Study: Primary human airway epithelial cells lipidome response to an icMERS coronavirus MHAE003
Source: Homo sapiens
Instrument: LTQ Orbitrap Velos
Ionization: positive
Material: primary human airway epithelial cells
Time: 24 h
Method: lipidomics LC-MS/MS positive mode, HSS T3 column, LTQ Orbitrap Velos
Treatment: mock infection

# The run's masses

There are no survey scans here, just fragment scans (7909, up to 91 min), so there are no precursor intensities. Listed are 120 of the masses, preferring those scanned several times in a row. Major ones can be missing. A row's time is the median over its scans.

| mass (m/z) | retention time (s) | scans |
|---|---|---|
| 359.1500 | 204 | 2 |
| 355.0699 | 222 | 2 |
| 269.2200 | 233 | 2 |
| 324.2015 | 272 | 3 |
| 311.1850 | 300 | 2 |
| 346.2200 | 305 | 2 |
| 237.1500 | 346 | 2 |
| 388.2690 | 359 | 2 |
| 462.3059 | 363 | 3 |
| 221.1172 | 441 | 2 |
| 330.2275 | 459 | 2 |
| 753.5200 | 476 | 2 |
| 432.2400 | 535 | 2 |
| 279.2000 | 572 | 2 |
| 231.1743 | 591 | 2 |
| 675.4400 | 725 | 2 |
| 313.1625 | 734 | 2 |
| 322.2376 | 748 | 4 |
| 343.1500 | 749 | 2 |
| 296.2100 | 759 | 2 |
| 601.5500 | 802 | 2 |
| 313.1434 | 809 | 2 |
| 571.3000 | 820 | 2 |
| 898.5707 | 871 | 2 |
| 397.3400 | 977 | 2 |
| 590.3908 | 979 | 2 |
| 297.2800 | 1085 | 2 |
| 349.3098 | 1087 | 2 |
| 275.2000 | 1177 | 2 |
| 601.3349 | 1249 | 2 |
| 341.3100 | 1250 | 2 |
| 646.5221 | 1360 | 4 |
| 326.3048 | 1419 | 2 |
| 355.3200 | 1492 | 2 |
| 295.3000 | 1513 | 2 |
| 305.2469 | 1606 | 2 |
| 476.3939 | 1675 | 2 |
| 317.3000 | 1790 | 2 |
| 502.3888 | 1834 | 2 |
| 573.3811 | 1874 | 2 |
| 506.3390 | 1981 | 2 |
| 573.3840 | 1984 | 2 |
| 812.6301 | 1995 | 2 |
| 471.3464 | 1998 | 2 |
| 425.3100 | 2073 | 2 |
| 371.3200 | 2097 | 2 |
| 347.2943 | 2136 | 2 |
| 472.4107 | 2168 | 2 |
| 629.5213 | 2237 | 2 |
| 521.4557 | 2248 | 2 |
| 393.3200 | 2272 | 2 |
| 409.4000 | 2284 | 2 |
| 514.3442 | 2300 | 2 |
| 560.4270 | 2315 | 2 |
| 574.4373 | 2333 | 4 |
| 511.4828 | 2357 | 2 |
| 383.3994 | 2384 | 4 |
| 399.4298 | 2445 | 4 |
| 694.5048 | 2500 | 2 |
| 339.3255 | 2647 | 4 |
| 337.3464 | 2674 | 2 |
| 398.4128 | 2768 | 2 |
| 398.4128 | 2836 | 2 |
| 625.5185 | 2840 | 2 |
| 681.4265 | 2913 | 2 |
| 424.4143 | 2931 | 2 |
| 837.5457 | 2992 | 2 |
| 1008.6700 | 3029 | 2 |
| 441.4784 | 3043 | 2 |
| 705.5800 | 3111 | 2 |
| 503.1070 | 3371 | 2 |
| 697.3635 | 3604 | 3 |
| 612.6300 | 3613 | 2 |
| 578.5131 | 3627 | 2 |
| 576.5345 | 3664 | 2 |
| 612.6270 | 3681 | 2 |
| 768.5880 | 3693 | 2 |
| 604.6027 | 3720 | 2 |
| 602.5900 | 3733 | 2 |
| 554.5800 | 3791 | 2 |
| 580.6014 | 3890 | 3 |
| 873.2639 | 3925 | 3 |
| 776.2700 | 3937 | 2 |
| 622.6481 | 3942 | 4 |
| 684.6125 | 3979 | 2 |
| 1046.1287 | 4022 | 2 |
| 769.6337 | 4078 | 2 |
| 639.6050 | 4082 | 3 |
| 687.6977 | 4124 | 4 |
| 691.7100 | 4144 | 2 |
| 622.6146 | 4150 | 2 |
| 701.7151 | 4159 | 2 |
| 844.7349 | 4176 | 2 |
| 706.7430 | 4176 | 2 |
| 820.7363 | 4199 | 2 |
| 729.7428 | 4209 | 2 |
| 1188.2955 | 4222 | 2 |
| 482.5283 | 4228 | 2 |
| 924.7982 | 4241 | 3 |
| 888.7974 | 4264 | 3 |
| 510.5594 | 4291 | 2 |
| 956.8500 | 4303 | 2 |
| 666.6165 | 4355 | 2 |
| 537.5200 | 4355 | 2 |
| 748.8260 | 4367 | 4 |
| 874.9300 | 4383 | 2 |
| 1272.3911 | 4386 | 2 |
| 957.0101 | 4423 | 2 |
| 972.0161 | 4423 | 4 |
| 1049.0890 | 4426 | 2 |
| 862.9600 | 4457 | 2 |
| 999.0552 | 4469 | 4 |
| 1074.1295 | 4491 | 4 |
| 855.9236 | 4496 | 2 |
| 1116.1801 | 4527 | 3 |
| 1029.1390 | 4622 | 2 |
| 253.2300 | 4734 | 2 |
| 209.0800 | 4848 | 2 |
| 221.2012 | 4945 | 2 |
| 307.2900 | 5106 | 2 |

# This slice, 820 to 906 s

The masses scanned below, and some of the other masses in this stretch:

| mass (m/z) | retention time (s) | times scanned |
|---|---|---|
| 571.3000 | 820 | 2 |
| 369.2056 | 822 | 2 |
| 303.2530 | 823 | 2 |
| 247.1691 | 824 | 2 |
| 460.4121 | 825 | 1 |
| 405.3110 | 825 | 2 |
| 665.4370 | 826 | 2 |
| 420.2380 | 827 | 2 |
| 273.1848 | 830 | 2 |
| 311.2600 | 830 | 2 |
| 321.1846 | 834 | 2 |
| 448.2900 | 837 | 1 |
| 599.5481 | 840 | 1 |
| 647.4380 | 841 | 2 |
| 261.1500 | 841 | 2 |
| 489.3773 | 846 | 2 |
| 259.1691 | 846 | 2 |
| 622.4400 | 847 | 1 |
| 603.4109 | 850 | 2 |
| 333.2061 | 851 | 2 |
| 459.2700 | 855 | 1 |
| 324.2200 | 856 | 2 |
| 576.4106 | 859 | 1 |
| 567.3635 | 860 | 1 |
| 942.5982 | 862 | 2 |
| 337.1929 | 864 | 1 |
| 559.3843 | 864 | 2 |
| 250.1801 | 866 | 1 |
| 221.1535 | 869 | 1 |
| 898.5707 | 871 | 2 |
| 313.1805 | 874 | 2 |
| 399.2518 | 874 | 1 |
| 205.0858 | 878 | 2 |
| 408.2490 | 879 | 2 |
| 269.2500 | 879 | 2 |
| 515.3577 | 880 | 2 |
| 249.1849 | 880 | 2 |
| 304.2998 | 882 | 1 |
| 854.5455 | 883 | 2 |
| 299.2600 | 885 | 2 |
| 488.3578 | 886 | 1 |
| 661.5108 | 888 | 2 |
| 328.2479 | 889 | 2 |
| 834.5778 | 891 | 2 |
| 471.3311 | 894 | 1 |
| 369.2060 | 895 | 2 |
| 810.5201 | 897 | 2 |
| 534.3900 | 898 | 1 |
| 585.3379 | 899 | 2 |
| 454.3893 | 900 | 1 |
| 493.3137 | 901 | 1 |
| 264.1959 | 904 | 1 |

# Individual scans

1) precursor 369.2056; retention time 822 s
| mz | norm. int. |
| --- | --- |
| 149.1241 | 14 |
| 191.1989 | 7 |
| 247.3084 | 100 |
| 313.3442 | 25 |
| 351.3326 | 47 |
Composition C23H29O4+; not identified further. This scan alone may not settle the call. Some main peaks are unassigned, so the spectrum may be mixed.

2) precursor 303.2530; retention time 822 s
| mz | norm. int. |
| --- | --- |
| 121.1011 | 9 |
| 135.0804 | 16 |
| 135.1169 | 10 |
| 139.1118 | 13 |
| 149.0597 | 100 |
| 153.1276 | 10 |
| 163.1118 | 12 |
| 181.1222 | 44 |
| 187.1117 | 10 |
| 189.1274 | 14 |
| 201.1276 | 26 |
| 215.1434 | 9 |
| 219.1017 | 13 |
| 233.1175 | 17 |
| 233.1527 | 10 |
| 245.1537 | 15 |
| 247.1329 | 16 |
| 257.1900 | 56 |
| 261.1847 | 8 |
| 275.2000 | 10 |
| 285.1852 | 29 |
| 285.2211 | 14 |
Ion formula probably C17H35O4+. This scan alone may not settle the call.

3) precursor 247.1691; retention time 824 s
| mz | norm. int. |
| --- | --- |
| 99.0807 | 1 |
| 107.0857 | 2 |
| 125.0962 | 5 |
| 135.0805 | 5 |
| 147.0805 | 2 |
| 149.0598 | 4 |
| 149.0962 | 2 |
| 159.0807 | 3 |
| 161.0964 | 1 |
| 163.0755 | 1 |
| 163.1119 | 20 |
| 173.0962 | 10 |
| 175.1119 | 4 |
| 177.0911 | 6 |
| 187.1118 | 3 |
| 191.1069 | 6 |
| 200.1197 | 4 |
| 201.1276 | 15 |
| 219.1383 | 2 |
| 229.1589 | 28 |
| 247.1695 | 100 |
Likely formula C16H22O2 ([M+H]+, ion C16H23O2+).
Assigned peaks:
99.0807 C6H11O+
107.0857 C8H11+
125.0962 C8H13O+
135.0805 C9H11O+
147.0805 C10H11O+
149.0598 C9H9O2+ (C7H14 lost)
149.0962 C10H13O+ (C6H10O lost)
159.0807 C11H11O+ (C5H12O lost)
161.0964 C11H13O+ (C5H10O lost)
163.0755 C10H11O2+ (C6H12 lost)
163.1119 C11H15O+ (C5H8O lost)
173.0962 C12H13O+ (C4H10O lost)
175.1119 C12H15O+ (C4H8O lost)
177.0911 C11H13O2+ (C5H10 lost)
187.1118 C13H15O+ (C3H8O lost)
191.1069 C12H15O2+ (C4H8 lost)
200.1197 C14H16O+•
201.1276 C14H17O+ (C2H6O lost)
219.1383 C14H19O2+ (C2H4 lost)
229.1589 C16H21O+ (H2O lost)
247.1695 C16H23O2+ precursor

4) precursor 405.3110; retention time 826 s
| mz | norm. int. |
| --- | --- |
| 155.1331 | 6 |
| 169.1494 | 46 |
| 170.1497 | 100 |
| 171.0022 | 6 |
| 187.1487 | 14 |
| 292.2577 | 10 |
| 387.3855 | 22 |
Ion formula probably C24H41N2O3+. This scan alone may not settle the call. Some main peaks are unassigned, so the spectrum may be mixed.

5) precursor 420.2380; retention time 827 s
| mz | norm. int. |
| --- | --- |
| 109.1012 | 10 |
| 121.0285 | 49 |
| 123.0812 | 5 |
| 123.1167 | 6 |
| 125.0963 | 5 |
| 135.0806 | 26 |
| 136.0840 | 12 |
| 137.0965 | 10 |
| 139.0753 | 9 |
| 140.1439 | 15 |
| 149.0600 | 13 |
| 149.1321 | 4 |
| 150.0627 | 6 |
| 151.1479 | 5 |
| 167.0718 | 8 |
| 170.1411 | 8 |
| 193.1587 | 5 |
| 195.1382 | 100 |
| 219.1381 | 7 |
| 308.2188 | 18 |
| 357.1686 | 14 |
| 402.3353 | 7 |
Small ions: 151.1479 C11H19+, 140.1439 C9H18N+, 123.1167 C9H15+, 109.1012 C8H13+. No confident formula. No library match.

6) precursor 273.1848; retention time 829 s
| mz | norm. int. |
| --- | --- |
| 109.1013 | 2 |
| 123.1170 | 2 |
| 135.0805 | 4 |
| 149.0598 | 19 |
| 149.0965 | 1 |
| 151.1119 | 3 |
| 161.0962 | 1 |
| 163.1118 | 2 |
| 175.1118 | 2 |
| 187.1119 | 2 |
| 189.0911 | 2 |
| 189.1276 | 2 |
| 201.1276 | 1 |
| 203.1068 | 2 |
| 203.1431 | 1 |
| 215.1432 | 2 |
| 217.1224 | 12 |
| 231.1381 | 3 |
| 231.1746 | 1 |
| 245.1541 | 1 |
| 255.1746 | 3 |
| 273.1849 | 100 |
Composition C18H25O2+; not identified further.
Assigned peaks:
109.1013 C8H13+
123.1170 C9H15+
135.0805 C9H11O+
149.0598 C9H9O2+
149.0965 C10H13O+
151.1119 C10H15O+
161.0962 C11H13O+
163.1118 C11H15O+
175.1118 C12H15O+ (C6H10O lost)
187.1119 C13H15O+ (C5H10O lost)
189.0911 C12H13O2+ (C6H12 lost)
189.1276 C13H17O+ (C5H8O lost)
201.1276 C14H17O+ (C4H8O lost)
203.1068 C13H15O2+ (C5H10 lost)
203.1431 C14H19O+ (C4H6O lost)
215.1432 C15H19O+ (C3H6O lost)
217.1224 C14H17O2+ (C4H8 lost)
231.1381 C15H19O2+ (C3H6 lost)
231.1746 C16H23O+ (C2H2O lost)
245.1541 C16H21O2+ (C2H4 lost)
255.1746 C18H23O+ (H2O lost)
273.1849 C18H25O2+ precursor

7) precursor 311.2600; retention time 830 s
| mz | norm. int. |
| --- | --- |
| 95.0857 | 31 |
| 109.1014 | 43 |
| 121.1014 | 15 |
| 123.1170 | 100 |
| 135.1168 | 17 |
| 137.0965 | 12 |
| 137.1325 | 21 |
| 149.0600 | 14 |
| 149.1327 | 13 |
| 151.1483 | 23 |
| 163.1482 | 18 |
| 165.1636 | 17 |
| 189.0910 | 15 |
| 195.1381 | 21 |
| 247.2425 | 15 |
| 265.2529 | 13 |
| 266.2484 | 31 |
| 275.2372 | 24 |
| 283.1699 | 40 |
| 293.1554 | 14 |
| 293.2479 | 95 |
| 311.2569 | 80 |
Ion formula probably C19H35O3+.
Assigned peaks:
95.0857 C7H11+
109.1014 C8H13+
121.1014 C9H13+
123.1170 C9H15+
135.1168 C10H15+
137.0965 C9H13O+
137.1325 C10H17+
149.1327 C11H17+
151.1483 C11H19+
163.1482 C12H19+
165.1636 C12H21+
195.1381 C12H19O2+
247.2425 C18H31+ (CH2O2 + H2O lost)
265.2529 C18H33O+ (CH2O2 lost)
275.2372 C19H31O+ (2 H2O lost)
293.2479 C19H33O2+ (H2O lost)
311.2569 C19H35O3+ precursor

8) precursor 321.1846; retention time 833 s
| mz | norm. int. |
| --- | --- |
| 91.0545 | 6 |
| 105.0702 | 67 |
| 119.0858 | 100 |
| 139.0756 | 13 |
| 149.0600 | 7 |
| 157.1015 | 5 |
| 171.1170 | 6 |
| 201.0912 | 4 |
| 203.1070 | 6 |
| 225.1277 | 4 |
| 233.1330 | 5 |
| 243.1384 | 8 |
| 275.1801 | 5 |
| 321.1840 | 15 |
Composition C22H25O2+; not identified further.
Assigned peaks:
91.0545 C7H7+
105.0702 C8H9+
119.0858 C9H11+
139.0756 C8H11O2+
149.0600 C9H9O2+
157.1015 C12H13+
171.1170 C13H15+
201.0912 C13H13O2+
203.1070 C13H15O2+
225.1277 C16H17O+ (C6H8O lost)
233.1330 C18H17+ (C4H8O2 lost)
243.1384 C16H19O2+ (C6H6 lost)
275.1801 C21H23+ (CH2O2 lost)
321.1840 C22H25O2+ precursor

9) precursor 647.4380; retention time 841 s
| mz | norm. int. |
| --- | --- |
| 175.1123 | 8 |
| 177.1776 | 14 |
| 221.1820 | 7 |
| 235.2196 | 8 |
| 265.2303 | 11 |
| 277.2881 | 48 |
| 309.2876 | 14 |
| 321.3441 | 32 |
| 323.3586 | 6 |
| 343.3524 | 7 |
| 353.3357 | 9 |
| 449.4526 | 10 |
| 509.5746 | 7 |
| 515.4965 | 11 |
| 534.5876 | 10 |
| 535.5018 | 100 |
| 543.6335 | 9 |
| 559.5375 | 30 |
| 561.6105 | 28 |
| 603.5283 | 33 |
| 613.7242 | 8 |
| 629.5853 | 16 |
Composition C34H63O11+; not identified further. This scan alone may not settle the call. Some main peaks are unassigned, so the spectrum may be mixed.

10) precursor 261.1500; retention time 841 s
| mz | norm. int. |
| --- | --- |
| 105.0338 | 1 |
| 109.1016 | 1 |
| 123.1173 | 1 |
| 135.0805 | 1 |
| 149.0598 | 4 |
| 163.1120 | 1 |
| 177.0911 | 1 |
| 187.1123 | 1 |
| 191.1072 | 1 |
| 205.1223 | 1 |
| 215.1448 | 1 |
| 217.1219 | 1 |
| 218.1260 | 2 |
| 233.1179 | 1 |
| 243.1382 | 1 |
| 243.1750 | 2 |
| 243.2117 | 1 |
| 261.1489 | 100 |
Composition C16H21O3+; not identified further.
Assigned peaks:
105.0338 C7H5O+
109.1016 C8H13+
123.1173 C9H15+
135.0805 C9H11O+
149.0598 C9H9O2+
163.1120 C11H15O+ (C5H6O2 lost)
177.0911 C11H13O2+ (C5H8O lost)
187.1123 C13H15O+ (C3H6O2 lost)
191.1072 C12H15O2+ (C4H6O lost)
205.1223 C13H17O2+ (C3H4O lost)
217.1219 C14H17O2+ (C2H4O lost)
233.1179 C14H17O3+ (C2H4 lost)
243.1382 C16H19O2+ (H2O lost)
261.1489 C16H21O3+ precursor

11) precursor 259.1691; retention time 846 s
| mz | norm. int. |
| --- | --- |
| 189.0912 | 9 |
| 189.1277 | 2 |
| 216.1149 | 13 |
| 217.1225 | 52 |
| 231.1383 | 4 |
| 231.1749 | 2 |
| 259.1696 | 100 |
Composition C17H23O2+; not identified further.
Assigned peaks:
189.0912 C12H13O2+ (C5H10 lost)
189.1277 C13H17O+ (C4H6O lost)
216.1149 C14H16O2+•
217.1225 C14H17O2+ (C3H6 lost)
231.1383 C15H19O2+ (C2H4 lost)
231.1749 C16H23O+ (CO lost)
259.1696 C17H23O2+ precursor

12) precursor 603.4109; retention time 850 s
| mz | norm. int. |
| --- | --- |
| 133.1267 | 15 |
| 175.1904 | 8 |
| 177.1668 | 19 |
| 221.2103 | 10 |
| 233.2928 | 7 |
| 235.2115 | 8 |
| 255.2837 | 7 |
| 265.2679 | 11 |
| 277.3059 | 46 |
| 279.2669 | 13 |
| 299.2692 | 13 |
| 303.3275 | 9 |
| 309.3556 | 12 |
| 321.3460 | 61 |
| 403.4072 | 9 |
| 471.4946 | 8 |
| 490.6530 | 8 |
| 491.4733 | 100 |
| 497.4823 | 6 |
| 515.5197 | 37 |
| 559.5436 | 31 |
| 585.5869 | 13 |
Ion formula probably C32H59O10+. This scan alone may not settle the call. Some main peaks are unassigned, so the spectrum may be mixed.

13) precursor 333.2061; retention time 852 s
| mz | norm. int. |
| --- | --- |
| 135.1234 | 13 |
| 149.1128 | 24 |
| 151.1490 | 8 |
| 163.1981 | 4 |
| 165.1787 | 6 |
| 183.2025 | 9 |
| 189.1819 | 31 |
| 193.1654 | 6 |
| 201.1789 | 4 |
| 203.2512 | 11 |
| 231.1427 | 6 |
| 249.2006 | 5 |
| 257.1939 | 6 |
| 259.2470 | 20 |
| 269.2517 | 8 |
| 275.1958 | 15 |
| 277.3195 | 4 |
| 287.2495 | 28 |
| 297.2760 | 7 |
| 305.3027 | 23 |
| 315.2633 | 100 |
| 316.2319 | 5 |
Composition C20H29O4+; not identified further. This scan alone may not settle the call. Some main peaks are unassigned, so the spectrum may be mixed.

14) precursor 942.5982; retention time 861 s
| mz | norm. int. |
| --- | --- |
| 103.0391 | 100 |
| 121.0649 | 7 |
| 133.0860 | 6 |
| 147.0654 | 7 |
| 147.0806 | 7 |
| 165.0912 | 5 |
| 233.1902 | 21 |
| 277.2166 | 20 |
Likely formula C46H84O18 ([M+NH4]+, ion C46H88NO18+).
Structure candidates for C46H84O18 [M+NH4]+, most likely first:
0.31 CCCCCCCCc1ccc(OCCOCCOCCOCCOCCOCCOCCOCCOCCOCCOCCOCCOCCOCCOCCOCC(=O)O)cc1
0.12 CC(C)(C)CC(C)(C)c1ccc(OCCOCCOCCOCCOCCOCCOCCOCCOCCOCCOCCOCCOCCOCCOCCOCC(=O)O)cc1 (in silico)
0.57 not listed
Assigned peaks:
103.0391 C4H7O3+
121.0649 C8H9O+
133.0860 C6H13O3+
147.0654 C6H11O4+
147.0806 C10H11O+
165.0912 C10H13O2+
233.1902 C16H25O+
277.2166 C18H29O2+

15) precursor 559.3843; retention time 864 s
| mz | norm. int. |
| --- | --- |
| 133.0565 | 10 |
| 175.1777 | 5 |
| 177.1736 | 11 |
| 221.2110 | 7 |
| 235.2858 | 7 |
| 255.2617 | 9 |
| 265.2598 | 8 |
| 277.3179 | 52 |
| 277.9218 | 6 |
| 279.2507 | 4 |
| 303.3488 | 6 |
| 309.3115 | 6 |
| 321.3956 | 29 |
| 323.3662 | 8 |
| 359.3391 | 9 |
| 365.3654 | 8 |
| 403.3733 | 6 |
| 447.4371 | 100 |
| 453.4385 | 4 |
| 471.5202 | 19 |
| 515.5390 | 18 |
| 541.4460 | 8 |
Composition C30H55O9+; not identified further. This scan alone may not settle the call. Some main peaks are unassigned, so the spectrum may be mixed.

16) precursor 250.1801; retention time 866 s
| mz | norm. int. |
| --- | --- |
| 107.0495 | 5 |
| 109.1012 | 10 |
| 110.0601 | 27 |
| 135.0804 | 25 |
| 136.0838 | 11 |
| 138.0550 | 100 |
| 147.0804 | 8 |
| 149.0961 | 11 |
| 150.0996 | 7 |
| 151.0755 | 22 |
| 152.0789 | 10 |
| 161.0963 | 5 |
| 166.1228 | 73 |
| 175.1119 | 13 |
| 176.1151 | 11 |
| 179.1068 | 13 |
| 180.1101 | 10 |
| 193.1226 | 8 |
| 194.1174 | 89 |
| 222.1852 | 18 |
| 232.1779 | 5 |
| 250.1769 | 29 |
Likely formula C15H23NO2 ([M+H]+, ion C15H24NO2+).
Assigned peaks:
107.0495 C7H7O+
109.1012 C8H13+
110.0601 C6H8NO+
135.0804 C9H11O+
138.0550 C7H8NO2+
147.0804 C10H11O+
149.0961 C10H13O+
151.0755 C9H11O2+ (C6H13N lost)
161.0963 C11H13O+ (C4H11NO lost)
166.1228 C10H16NO+ (C5H8O lost)
175.1119 C12H15O+ (C3H9NO lost)
179.1068 C11H15O2+ (C4H9N lost)
193.1226 C12H17O2+ (C3H7N lost)
194.1174 C11H16NO2+ (C4H8 lost)
222.1852 C14H24NO+ (CO lost)

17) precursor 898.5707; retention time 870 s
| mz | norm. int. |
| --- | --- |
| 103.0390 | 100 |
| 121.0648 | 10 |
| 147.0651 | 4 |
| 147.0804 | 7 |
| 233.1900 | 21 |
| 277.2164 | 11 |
Likely formula C44H80O17 ([M+NH4]+, ion C44H84NO17+).
Structure candidates for C44H80O17 [M+NH4]+, most likely first:
0.26 CCCCCCCCc1ccc(OCCOCCOCCOCCOCCOCCOCCOCCOCCOCCOCCOCCOCCOCCOCC(=O)O)cc1
0.09 CC(C)(C)CC(C)(C)c1ccc(OCCOCCOCCOCCOCCOCCOCCOCCOCCOCCOCCOCCOCCOCCOCC(=O)O)cc1 (in silico)
0.65 not listed
Assigned peaks:
103.0390 C4H7O3+
121.0648 C8H9O+
147.0651 C6H11O4+
147.0804 C10H11O+
233.1900 C16H25O+
277.2164 C18H29O2+

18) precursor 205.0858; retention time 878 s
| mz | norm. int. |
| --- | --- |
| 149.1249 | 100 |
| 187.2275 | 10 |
Ion formula probably C12H13O3+. Some main peaks are unassigned, so the spectrum may be mixed.

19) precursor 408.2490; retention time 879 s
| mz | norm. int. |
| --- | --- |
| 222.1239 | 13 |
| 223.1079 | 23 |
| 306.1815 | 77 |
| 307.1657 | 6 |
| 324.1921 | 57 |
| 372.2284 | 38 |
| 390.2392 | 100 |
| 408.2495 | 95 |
Ion formula probably C21H34N3O5+.
Assigned peaks:
222.1239 C11H16N3O2+
223.1079 C11H15N2O3+
306.1815 C16H24N3O3+
307.1657 C16H23N2O4+
324.1921 C16H26N3O4+ (C5H8O lost)
372.2284 C21H30N3O3+ (2 H2O lost)
390.2392 C21H32N3O4+ (H2O lost)
408.2495 C21H34N3O5+ precursor

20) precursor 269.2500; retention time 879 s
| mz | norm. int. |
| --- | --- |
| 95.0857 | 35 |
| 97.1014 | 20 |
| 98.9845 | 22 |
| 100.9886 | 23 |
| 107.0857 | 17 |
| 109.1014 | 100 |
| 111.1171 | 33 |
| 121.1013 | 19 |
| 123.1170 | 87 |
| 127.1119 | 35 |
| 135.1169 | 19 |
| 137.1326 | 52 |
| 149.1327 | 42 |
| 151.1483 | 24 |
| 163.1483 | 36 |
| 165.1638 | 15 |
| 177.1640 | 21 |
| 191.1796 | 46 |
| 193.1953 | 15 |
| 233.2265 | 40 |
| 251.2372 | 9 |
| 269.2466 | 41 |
No confident formula. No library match.

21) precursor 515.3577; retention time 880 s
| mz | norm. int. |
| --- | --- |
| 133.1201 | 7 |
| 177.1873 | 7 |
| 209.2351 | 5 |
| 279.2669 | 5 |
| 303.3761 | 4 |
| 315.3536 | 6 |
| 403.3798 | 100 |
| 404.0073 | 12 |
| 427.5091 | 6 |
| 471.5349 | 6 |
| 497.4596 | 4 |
Composition C28H51O8+; not identified further. This scan alone may not settle the call.

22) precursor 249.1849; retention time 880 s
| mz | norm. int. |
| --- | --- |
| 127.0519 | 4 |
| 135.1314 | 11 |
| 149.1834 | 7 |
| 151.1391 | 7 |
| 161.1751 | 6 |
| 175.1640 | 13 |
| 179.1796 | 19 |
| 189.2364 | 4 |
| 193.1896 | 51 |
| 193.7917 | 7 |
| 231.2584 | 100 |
Composition C16H25O2+; not identified further. This scan alone may not settle the call. Some main peaks are unassigned, so the spectrum may be mixed.

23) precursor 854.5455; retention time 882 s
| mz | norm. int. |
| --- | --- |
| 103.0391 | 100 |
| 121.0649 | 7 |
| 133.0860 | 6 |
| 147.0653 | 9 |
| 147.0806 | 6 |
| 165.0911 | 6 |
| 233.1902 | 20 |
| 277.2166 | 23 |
Tentatively CCCCCCCCc1ccc(OCCOCCOCCOCCOCCOCCOCCOCCOCCOCCOCCOCCOCCOCC(=O)O)cc1 or a related isomer (C42H76O16, [M+NH4]+).
Assigned peaks:
103.0391 C4H7O3+
121.0649 C8H9O+
133.0860 C6H13O3+
147.0653 C6H11O4+
147.0806 C10H11O+
165.0911 C10H13O2+
233.1902 C16H25O+
277.2166 C18H29O2+

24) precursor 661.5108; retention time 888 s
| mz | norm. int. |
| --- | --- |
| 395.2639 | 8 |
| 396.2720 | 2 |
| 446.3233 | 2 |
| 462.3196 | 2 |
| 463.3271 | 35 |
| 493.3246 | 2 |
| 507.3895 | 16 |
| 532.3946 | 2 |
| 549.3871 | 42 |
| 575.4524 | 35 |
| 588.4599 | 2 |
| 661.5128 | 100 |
Likely inorganic or metal-containing ion. This scan alone may not settle the call.

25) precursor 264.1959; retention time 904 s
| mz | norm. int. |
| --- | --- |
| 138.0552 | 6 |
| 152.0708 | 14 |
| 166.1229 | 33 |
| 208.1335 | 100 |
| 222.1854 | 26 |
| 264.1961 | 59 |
Likely formula C16H25NO2 ([M+H]+, ion C16H26NO2+).
Structure candidates for C16H25NO2 [M+H]+, most likely first:
0.10 N-(3,5-ditert-butyl-2-hydroxyphenyl)acetamide, CC(=O)Nc1cc(C(C)(C)C)cc(C(C)(C)C)c1O
0.09 N-(3,5-ditert-butyl-4-hydroxyphenyl)acetamide, CC(=O)Nc1cc(C(C)(C)C)c(O)c(C(C)(C)C)c1
0.81 not listed
Assigned peaks:
138.0552 C7H8NO2+
152.0708 C8H10NO2+
166.1229 C10H16NO+ (C6H10O lost)
208.1335 C12H18NO2+ (C4H8 lost)
222.1854 C14H24NO+ (C2H2O lost)
264.1961 C16H26NO2+ precursor

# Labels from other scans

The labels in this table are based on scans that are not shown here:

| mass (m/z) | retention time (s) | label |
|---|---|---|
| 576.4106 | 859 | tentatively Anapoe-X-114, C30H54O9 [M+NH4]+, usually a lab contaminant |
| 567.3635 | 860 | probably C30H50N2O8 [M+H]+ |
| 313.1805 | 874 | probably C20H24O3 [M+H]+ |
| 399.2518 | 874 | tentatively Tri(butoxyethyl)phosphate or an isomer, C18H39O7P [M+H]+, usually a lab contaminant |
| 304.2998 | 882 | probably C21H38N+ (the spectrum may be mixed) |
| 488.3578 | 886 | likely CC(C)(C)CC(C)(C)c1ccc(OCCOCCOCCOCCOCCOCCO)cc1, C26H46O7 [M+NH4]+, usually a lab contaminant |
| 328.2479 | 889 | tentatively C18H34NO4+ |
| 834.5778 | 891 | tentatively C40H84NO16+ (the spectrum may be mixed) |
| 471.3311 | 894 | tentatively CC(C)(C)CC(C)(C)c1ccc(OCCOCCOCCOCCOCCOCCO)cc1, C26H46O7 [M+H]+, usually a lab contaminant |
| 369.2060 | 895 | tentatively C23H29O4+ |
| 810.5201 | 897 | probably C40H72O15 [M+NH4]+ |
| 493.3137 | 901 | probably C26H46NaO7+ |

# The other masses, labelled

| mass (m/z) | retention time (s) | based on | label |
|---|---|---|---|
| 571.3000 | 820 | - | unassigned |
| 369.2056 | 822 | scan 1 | probably C23H29O4+ (the spectrum may be mixed) |
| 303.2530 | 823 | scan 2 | tentatively C17H35O4+ |
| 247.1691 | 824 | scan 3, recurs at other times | probably C16H22O2 [M+H]+ (perhaps background, or a peak's tail) |
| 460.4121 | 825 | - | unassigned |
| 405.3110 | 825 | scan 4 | tentatively C24H41N2O3+ (the spectrum may be mixed) |
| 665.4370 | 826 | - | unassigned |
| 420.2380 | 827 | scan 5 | unassigned |
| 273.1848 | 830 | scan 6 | C18H25O2+ |
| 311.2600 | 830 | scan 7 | tentatively C19H35O3+ |
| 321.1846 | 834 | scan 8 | C22H25O2+ |
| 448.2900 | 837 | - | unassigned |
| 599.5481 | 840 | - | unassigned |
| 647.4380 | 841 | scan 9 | probably C34H63O11+ (the spectrum may be mixed) |
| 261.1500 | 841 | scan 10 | C16H21O3+ |
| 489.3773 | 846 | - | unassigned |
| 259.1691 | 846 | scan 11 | C17H23O2+ |
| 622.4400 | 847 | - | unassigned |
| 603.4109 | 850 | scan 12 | tentatively C32H59O10+ (the spectrum may be mixed) |
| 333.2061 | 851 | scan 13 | probably C20H29O4+ (the spectrum may be mixed) |
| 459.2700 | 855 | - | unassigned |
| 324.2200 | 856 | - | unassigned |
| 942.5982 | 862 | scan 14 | probably C46H84O18 [M+NH4]+ |
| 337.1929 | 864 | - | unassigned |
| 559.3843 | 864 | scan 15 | probably C30H55O9+ (the spectrum may be mixed) |
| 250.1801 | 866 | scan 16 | probably C15H23NO2 [M+H]+ |
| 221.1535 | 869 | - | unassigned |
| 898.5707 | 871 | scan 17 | probably C44H80O17 [M+NH4]+ |
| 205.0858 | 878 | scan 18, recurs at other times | tentatively C12H13O3+ (the spectrum may be mixed) (perhaps background, or a peak's tail) |
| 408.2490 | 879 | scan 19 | tentatively C21H34N3O5+ |
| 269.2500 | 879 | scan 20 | unassigned |
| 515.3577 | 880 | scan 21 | probably C28H51O8+ |
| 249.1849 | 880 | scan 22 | probably C16H25O2+ (the spectrum may be mixed) |
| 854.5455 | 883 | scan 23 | tentatively CCCCCCCCc1ccc(OCCOCCOCCOCCOCCOCCOCCOCCOCCOCCOCCOCCOCCOCC(=O)O)cc1 or an isomer, C42H76O16 [M+NH4]+, usually a lab contaminant |
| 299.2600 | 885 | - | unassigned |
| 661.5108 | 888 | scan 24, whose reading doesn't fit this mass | unassigned |
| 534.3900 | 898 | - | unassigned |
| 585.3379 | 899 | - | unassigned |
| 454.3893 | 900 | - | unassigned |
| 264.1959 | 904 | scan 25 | probably C16H25NO2 [M+H]+ |